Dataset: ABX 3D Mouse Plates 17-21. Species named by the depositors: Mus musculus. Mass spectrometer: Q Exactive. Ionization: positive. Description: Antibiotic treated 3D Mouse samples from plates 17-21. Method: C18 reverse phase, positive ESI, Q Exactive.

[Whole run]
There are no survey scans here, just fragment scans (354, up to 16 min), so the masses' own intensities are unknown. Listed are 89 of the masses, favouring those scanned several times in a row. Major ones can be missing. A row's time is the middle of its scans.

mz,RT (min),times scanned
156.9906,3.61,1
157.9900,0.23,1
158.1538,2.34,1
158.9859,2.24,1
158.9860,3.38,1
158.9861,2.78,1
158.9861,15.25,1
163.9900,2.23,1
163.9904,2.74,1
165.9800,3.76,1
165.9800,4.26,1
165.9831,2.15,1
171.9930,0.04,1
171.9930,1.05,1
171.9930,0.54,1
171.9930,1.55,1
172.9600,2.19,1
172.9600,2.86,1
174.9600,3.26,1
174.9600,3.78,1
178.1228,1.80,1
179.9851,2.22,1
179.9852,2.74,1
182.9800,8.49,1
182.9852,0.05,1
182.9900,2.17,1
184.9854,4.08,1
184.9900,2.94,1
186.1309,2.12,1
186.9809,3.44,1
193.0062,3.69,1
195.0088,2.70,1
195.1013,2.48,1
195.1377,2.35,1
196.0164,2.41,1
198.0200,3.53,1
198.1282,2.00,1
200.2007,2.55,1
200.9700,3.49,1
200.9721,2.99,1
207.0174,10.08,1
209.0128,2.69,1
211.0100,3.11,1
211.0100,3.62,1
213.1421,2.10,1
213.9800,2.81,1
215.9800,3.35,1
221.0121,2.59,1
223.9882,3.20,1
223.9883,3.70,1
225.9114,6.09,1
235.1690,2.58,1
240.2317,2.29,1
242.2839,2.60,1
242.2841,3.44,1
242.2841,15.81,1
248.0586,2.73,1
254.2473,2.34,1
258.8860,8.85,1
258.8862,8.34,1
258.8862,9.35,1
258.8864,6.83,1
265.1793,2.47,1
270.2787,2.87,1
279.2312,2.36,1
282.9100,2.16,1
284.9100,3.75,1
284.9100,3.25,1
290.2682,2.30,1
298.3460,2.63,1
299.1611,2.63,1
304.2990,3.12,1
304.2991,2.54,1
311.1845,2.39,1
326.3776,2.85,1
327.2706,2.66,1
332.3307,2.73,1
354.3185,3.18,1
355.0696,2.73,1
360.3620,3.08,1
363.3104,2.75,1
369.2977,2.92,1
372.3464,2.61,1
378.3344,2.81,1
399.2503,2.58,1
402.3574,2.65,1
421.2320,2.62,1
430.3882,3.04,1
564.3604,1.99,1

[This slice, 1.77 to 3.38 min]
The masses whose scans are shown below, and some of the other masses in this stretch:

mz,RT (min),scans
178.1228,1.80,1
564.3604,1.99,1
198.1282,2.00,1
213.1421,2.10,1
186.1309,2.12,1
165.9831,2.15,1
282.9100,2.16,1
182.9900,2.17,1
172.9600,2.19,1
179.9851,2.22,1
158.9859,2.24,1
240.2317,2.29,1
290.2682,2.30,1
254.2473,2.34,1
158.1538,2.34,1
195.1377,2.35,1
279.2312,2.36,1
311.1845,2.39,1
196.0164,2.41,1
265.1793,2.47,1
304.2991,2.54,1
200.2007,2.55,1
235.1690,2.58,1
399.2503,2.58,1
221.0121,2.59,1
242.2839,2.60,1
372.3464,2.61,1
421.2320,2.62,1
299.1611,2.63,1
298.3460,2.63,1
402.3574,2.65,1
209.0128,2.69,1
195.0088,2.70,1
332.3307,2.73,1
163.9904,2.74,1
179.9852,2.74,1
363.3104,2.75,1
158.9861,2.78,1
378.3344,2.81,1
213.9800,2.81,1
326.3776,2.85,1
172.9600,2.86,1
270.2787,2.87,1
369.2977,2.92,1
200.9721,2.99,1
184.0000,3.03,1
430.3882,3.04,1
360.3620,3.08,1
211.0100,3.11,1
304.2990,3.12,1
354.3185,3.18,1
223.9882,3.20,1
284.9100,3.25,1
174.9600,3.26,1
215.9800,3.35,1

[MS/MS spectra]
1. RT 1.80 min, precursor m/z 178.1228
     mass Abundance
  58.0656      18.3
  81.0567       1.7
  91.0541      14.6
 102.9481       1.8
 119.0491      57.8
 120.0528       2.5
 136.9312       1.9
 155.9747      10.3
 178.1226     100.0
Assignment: The ion is C11H16NO+. Estimated probability 1.00.
Ranked candidates for C11H16NO [M]+: (3-formylphenyl)methyl-trimethylazanium, C[N+](C)(C)Cc1cccc(C=O)c1 (0.18) | (2-formylphenyl)methyl-trimethylazanium, C[N+](C)(C)Cc1ccccc1C=O (0.18) | trimethyl(phenacyl)azanium, C[N+](C)(C)CC(=O)c1ccccc1 (0.16) | (4-formylphenyl)methyl-trimethylazanium, C[N+](C)(C)Cc1ccc(C=O)cc1 (0.04) | not listed (0.44)
Fragment ions: 178.1226: precursor | 119.0491: C8H7O+ loss of C3H9N | 91.0541: C7H7+ loss of C4H9NO | 58.0656: C3H8N+

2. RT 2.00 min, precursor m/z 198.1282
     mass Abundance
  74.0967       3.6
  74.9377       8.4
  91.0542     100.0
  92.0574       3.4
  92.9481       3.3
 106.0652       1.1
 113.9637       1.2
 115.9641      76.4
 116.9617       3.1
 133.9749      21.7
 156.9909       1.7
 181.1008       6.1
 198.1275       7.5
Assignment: The ion is C14H16N+. Estimated probability 0.97.
Fragment ions: 198.1275: precursor | 181.1008: C14H13+ loss of NH3 | 91.0542: C7H7+

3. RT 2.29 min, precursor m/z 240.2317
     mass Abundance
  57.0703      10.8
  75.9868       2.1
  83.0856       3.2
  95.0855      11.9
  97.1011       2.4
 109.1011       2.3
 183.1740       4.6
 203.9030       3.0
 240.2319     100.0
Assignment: The ion is C15H30NO+. Estimated probability 0.99. Likely class: Fatty Acyls.
Ranked candidates for C15H31NO2 [M+H-H2O]+: Lauric isopropanolamide, CCCCCCCCCCCC(=O)NCC(C)O (0.25) | N-(3-hydroxypropyl)dodecanamide, CCCCCCCCCCCC(=O)NCCCO (0.04) | not listed (0.71)
Fragment ions: 240.2319: precursor | 183.1740: C12H23O+ loss of C3H7N | 109.1011: C8H13+ | 97.1011: C7H13+ | 95.0855: C7H11+ | 83.0856: C6H11+ | 57.0703: C4H9+

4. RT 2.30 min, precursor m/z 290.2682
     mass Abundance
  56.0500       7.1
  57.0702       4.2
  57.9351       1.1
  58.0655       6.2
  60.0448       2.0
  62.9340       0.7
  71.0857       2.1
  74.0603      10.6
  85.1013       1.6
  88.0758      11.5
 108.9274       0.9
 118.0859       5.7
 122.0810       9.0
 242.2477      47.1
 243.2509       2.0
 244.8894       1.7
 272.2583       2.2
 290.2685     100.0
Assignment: The ion is C16H36NO3+. Estimated probability 0.99.
Fragment ions: 290.2685: precursor | 272.2583: C16H34NO2+ loss of H2O | 242.2477: C15H32NO+ loss of CH4O2 | 122.0810: C4H12NO3+ | 118.0859: C5H12NO2+ | 88.0758: C4H10NO+ | 74.0603: C3H8NO+ | 71.0857: C5H11+ | 60.0448: C2H6NO+ | 58.0655: C3H8N+ | 57.0702: C4H9+ | 56.0500: C3H6N+

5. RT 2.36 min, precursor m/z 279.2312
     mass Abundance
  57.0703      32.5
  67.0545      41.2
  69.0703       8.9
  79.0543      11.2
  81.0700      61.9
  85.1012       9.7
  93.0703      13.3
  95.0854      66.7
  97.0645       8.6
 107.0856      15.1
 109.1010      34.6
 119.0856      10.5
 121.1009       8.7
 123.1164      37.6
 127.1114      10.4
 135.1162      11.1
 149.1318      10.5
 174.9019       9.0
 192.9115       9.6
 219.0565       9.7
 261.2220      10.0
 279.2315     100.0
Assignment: The ion is C18H31O2+. Estimated probability 1.00.
Fragment ions: 279.2315: precursor | 261.2220: C18H29O+ loss of H2O | 149.1318: C11H17+ | 135.1162: C10H15+ | 127.1114: C8H15O+ | 123.1164: C9H15+ | 121.1009: C9H13+ | 119.0856: C9H11+ | 109.1010: C8H13+ | 107.0856: C8H11+ | 97.0645: C6H9O+ | 95.0854: C7H11+ | 93.0703: C7H9+ | 85.1012: C6H13+ | 81.0700: C6H9+ | 79.0543: C6H7+ | 69.0703: C5H9+ | 67.0545: C5H7+ | 57.0703: C4H9+

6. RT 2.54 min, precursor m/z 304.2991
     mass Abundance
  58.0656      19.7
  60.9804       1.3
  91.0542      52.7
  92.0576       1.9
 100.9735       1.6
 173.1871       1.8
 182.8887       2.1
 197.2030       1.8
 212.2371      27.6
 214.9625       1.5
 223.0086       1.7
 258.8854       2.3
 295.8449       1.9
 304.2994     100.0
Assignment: [M]+ of C21H38N: Benzododecinium, CCCCCCCCCCCC[N+](C)(C)Cc1ccccc1, or an isomer much like it. Estimated probability 0.94.
Ranked candidates for C21H38N [M]+: Benzododecinium, CCCCCCCCCCCC[N+](C)(C)Cc1ccccc1 (0.48) | not listed (0.52)
Fragment ions: 304.2994: precursor | 212.2371: C14H30N+ loss of C7H8 | 91.0542: C7H7+ | 58.0656: C3H8N+

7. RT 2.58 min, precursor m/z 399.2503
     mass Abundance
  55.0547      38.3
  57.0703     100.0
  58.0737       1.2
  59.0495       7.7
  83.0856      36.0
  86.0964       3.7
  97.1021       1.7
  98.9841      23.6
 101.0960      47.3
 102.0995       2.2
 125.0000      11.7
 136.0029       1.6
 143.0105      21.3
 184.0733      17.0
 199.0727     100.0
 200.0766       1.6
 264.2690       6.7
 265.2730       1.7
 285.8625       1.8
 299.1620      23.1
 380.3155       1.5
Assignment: [M+H]+ of C18H39O7P; best candidate, uncertain: Tri(butoxyethyl)phosphate, CCCCOCCOP(=O)(OCCOCCCC)OCCOCCCC. Estimated probability 0.51.
Ranked candidates for C18H39O7P [M+H]+: Tri(butoxyethyl)phosphate, CCCCOCCOP(=O)(OCCOCCCC)OCCOCCCC (0.51) | not listed (0.49)
Fragment ions: 299.1620: C12H28O6P+ | 199.0727: C6H16O5P+ | 143.0105: C2H8O5P+ | 125.0000: C2H6O4P+ | 101.0960: C6H13O+ | 98.9841: H4O4P+ | 83.0856: C6H11+ | 59.0495: C3H7O+ | 57.0703: C4H9+ | 55.0547: C4H7+

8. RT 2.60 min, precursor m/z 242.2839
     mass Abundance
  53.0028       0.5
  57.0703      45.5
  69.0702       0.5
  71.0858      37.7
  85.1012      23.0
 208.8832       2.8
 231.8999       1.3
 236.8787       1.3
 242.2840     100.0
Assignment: The ion is C16H36N+. Estimated probability 1.00.
Fragment ions: 242.2840: precursor | 85.1012: C6H13+ | 71.0858: C5H11+ | 57.0703: C4H9+

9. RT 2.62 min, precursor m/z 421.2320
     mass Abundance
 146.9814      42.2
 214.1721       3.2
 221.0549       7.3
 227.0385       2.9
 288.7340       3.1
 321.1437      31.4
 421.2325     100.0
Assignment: Elutes with scan 7, and the two masses fit one molecule, C18H39O7P, as [M+H]+ there and [M+Na]+ here. The ion is then C18H39NaO7P+.
Fragment ions: 421.2325: precursor | 321.1437: C12H27NaO6P+ | 221.0549: C6H15NaO5P+ | 146.9814: C2H5NaO4P+

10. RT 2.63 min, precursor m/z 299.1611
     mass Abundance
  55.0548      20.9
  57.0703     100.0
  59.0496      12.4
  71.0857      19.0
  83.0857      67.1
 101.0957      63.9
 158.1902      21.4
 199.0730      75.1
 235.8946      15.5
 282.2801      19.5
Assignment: C12H27O6P, [M+H]+: Bis(2-butoxyethyl) hydrogen phosphate or an isomer (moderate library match). CCCCOCCOP(=O)(O)OCCOCCCC.
Fragment ions: 199.0730: C6H16O5P+ | 101.0957: C6H13O+ | 83.0857: C6H11+ | 59.0496: C3H7O+ | 57.0703: C4H9+ | 55.0548: C4H7+

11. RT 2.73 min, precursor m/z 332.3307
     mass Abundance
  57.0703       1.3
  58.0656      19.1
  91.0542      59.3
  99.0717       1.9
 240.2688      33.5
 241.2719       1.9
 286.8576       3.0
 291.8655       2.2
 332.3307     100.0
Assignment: The ion is C23H42N+. Estimated probability 1.00. Likely class: Benzene and substituted derivatives.
Fragment ions: 332.3307: precursor | 240.2688: C16H34N+ loss of C7H8 | 91.0542: C7H7+ | 58.0656: C3H8N+

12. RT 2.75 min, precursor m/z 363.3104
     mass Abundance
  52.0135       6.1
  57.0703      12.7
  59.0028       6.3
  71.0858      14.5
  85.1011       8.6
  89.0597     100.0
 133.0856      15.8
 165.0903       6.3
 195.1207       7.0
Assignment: C20H42O5, [M+H]+: 3,6,9,12-Tetraoxatetracosan-1-ol or an isomer (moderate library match). CCCCCCCCCCCCOCCOCCOCCOCCO Chain, branch and double-bond positions are not determined.
Fragment ions: 85.1011: C6H13+ | 71.0858: C5H11+ | 57.0703: C4H9+

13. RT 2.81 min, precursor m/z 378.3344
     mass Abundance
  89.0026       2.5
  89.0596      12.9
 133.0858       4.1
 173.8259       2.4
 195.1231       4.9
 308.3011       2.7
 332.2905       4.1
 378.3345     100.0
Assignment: Formula: undetermined. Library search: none.

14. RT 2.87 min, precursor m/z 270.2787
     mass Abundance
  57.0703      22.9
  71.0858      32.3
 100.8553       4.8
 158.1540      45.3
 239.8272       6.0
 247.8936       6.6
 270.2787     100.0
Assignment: Ion C17H36NO+, likely [M+H]+ of C17H35NO; structure open. Estimated probability 0.97.
Ranked candidates for C17H35NO [M+H]+: N,N-bis(2-ethylhexyl)formamide, CCCCC(CC)CN(C=O)CC(CC)CCCC (0.15) | N,N-dioctylformamide, CCCCCCCCN(C=O)CCCCCCCC (0.06) | N-octylnonanamide, CCCCCCCCNC(=O)CCCCCCCC (0.04) | not listed (0.75)
Fragment ions: 270.2787: precursor | 158.1540: C9H20NO+ | 71.0858: C5H11+ | 57.0703: C4H9+

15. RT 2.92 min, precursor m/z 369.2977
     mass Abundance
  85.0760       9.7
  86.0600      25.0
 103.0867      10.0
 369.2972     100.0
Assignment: The ion is C20H42NaO4+. This ion alone may not settle the call.

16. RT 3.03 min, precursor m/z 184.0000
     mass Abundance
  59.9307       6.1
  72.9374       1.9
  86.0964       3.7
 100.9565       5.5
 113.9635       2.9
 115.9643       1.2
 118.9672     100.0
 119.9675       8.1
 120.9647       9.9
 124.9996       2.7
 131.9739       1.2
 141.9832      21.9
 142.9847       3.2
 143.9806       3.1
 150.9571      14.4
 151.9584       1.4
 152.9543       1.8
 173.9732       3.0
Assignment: Reads as inorganic or metal-containing ion. Estimated probability 0.80.

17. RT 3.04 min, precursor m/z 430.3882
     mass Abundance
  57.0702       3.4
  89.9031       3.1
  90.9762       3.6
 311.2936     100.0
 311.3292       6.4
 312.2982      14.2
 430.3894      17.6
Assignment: Ion formula probably C25H52NO4+. Estimated probability 0.87.
Ranked candidates for C25H52NO4 [M]+: bis(2-hydroxyethyl)-methyl-(2-octadecanoyloxyethyl)azanium, CCCCCCCCCCCCCCCCCC(=O)OCC[N+](C)(CCO)CCO (0.27) | not listed (0.73)
Fragment ions: 430.3894: precursor | 311.2936: C20H39O2+

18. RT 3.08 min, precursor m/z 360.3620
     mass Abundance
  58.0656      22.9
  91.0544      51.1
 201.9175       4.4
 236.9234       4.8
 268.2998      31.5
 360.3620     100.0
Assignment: [M]+ of C25H46N: Cetalkonium, CCCCCCCCCCCCCCCC[N+](C)(C)Cc1ccccc1, or an isomer much like it. Estimated probability 0.97.
Fragment ions: 360.3620: precursor | 268.2998: C18H38N+ loss of C7H8 | 91.0544: C7H7+ | 58.0656: C3H8N+

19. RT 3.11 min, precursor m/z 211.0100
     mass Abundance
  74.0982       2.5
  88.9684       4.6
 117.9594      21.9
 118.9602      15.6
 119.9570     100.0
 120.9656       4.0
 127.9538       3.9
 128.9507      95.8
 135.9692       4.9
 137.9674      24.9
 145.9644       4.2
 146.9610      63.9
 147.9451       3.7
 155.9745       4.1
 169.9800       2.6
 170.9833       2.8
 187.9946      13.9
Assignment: Reads as inorganic or metal-containing ion. Estimated probability 0.80.

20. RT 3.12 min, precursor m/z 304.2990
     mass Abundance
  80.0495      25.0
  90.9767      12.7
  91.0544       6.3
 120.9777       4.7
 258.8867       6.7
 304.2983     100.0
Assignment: The ion is C21H38N+. Estimated probability 0.92.
Fragment ions: 304.2983: precursor | 91.0544: C7H7+ | 80.0495: C5H6N+

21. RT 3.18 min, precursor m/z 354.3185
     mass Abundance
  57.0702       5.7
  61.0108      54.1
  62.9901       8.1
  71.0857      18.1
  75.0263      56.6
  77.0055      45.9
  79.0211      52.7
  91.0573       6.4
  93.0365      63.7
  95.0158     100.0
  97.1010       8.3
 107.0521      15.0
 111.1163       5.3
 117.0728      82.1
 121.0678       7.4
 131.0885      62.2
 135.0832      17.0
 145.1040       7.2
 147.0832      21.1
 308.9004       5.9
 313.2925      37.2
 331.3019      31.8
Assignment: Formula: undetermined. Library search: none.

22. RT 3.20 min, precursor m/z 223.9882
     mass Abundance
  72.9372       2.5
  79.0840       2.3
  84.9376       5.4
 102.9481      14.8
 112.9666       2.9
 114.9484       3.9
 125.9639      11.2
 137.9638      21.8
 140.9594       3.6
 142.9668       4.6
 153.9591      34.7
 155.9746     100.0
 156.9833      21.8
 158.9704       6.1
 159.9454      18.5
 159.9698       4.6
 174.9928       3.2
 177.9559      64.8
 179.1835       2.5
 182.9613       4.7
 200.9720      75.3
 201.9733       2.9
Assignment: Reads as inorganic or metal-containing ion. Estimated probability 0.80.

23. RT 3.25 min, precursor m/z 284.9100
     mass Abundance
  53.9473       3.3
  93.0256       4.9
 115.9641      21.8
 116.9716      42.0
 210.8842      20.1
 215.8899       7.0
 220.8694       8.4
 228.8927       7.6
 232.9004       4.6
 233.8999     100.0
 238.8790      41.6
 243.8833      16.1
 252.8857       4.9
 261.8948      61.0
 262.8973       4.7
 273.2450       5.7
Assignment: Reads as inorganic or metal-containing ion. Estimated probability 0.80.

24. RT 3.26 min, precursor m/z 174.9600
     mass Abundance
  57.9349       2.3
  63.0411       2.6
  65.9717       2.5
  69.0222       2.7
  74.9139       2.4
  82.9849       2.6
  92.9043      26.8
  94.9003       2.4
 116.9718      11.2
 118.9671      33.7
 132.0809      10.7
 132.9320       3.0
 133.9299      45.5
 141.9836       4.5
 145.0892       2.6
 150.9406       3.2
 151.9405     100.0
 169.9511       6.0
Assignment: Reads as inorganic or metal-containing ion. Estimated probability 0.80.

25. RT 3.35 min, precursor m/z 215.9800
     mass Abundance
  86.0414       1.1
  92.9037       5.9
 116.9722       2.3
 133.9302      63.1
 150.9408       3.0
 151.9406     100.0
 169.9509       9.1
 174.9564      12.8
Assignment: Reads as inorganic or metal-containing ion. Estimated probability 0.80.

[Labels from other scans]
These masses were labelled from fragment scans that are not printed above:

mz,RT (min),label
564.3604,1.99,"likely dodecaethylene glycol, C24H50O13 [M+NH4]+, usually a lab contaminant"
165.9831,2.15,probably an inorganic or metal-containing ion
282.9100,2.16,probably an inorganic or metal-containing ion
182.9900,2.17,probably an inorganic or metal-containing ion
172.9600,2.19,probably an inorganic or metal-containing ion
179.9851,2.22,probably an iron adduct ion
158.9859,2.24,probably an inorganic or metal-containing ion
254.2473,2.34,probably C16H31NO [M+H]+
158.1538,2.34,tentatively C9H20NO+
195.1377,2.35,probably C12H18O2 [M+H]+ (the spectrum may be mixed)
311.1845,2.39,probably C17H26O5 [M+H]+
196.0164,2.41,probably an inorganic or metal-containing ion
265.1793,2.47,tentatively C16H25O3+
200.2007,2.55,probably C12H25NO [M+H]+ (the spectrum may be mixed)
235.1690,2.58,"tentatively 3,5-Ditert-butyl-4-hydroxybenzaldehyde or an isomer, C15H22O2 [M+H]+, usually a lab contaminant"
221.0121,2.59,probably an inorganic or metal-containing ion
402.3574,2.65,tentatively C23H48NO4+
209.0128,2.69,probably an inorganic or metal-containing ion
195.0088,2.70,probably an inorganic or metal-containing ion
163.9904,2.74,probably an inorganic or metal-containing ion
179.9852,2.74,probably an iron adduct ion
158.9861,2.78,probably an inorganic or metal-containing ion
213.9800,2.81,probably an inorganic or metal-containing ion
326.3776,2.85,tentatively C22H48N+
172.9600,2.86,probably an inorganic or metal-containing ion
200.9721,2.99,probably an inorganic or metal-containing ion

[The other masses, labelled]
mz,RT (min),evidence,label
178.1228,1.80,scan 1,C11H16NO+
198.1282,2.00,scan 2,C14H16N+
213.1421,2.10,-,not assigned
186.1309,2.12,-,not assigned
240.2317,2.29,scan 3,C15H30NO+
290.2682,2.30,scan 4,C16H36NO3+
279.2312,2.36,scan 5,C18H31O2+
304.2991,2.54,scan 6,"Benzododecinium or an isomer, C21H38N [M]+, usually a lab contaminant"
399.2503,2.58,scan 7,"tentatively Tri(butoxyethyl)phosphate, C18H39O7P [M+H]+, usually a lab contaminant"
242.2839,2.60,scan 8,C16H36N+
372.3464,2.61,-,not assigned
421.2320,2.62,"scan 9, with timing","probably [M+Na]+ of the molecule that gives 399.2503 (tentatively Tri(butoxyethyl)phosphate), usually a lab contaminant"
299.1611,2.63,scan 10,"tentatively Bis(2-butoxyethyl) hydrogen phosphate or an isomer, C12H27O6P [M+H]+, usually a lab contaminant"
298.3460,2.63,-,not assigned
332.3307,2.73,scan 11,C23H42N+
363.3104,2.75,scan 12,"tentatively 3,6,9,12-Tetraoxatetracosan-1-ol or an isomer, C20H42O5 [M+H]+, usually a lab contaminant"
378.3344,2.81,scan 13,not assigned
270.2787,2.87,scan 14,probably C17H35NO [M+H]+
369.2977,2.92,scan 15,probably C20H42NaO4+
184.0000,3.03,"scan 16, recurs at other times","probably an inorganic or metal-containing ion (perhaps background, or a peak's tail)"
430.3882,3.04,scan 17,tentatively C25H52NO4+
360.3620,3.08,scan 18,"Cetalkonium or an isomer, C25H46N [M]+, usually a lab contaminant"
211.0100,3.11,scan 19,probably an inorganic or metal-containing ion
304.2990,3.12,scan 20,C21H38N+
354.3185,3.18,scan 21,not assigned
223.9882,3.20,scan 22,probably an inorganic or metal-containing ion
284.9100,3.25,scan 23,probably an inorganic or metal-containing ion
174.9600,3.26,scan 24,probably an inorganic or metal-containing ion
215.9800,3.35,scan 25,probably an inorganic or metal-containing ion

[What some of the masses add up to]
- At 2.58 min, 2 masses probably come from one molecule, tentatively Tri(butoxyethyl)phosphate (C18H39O7P), usually a lab contaminant: 399.2503 [M+H]+ and 421.2320 [M+Na]+.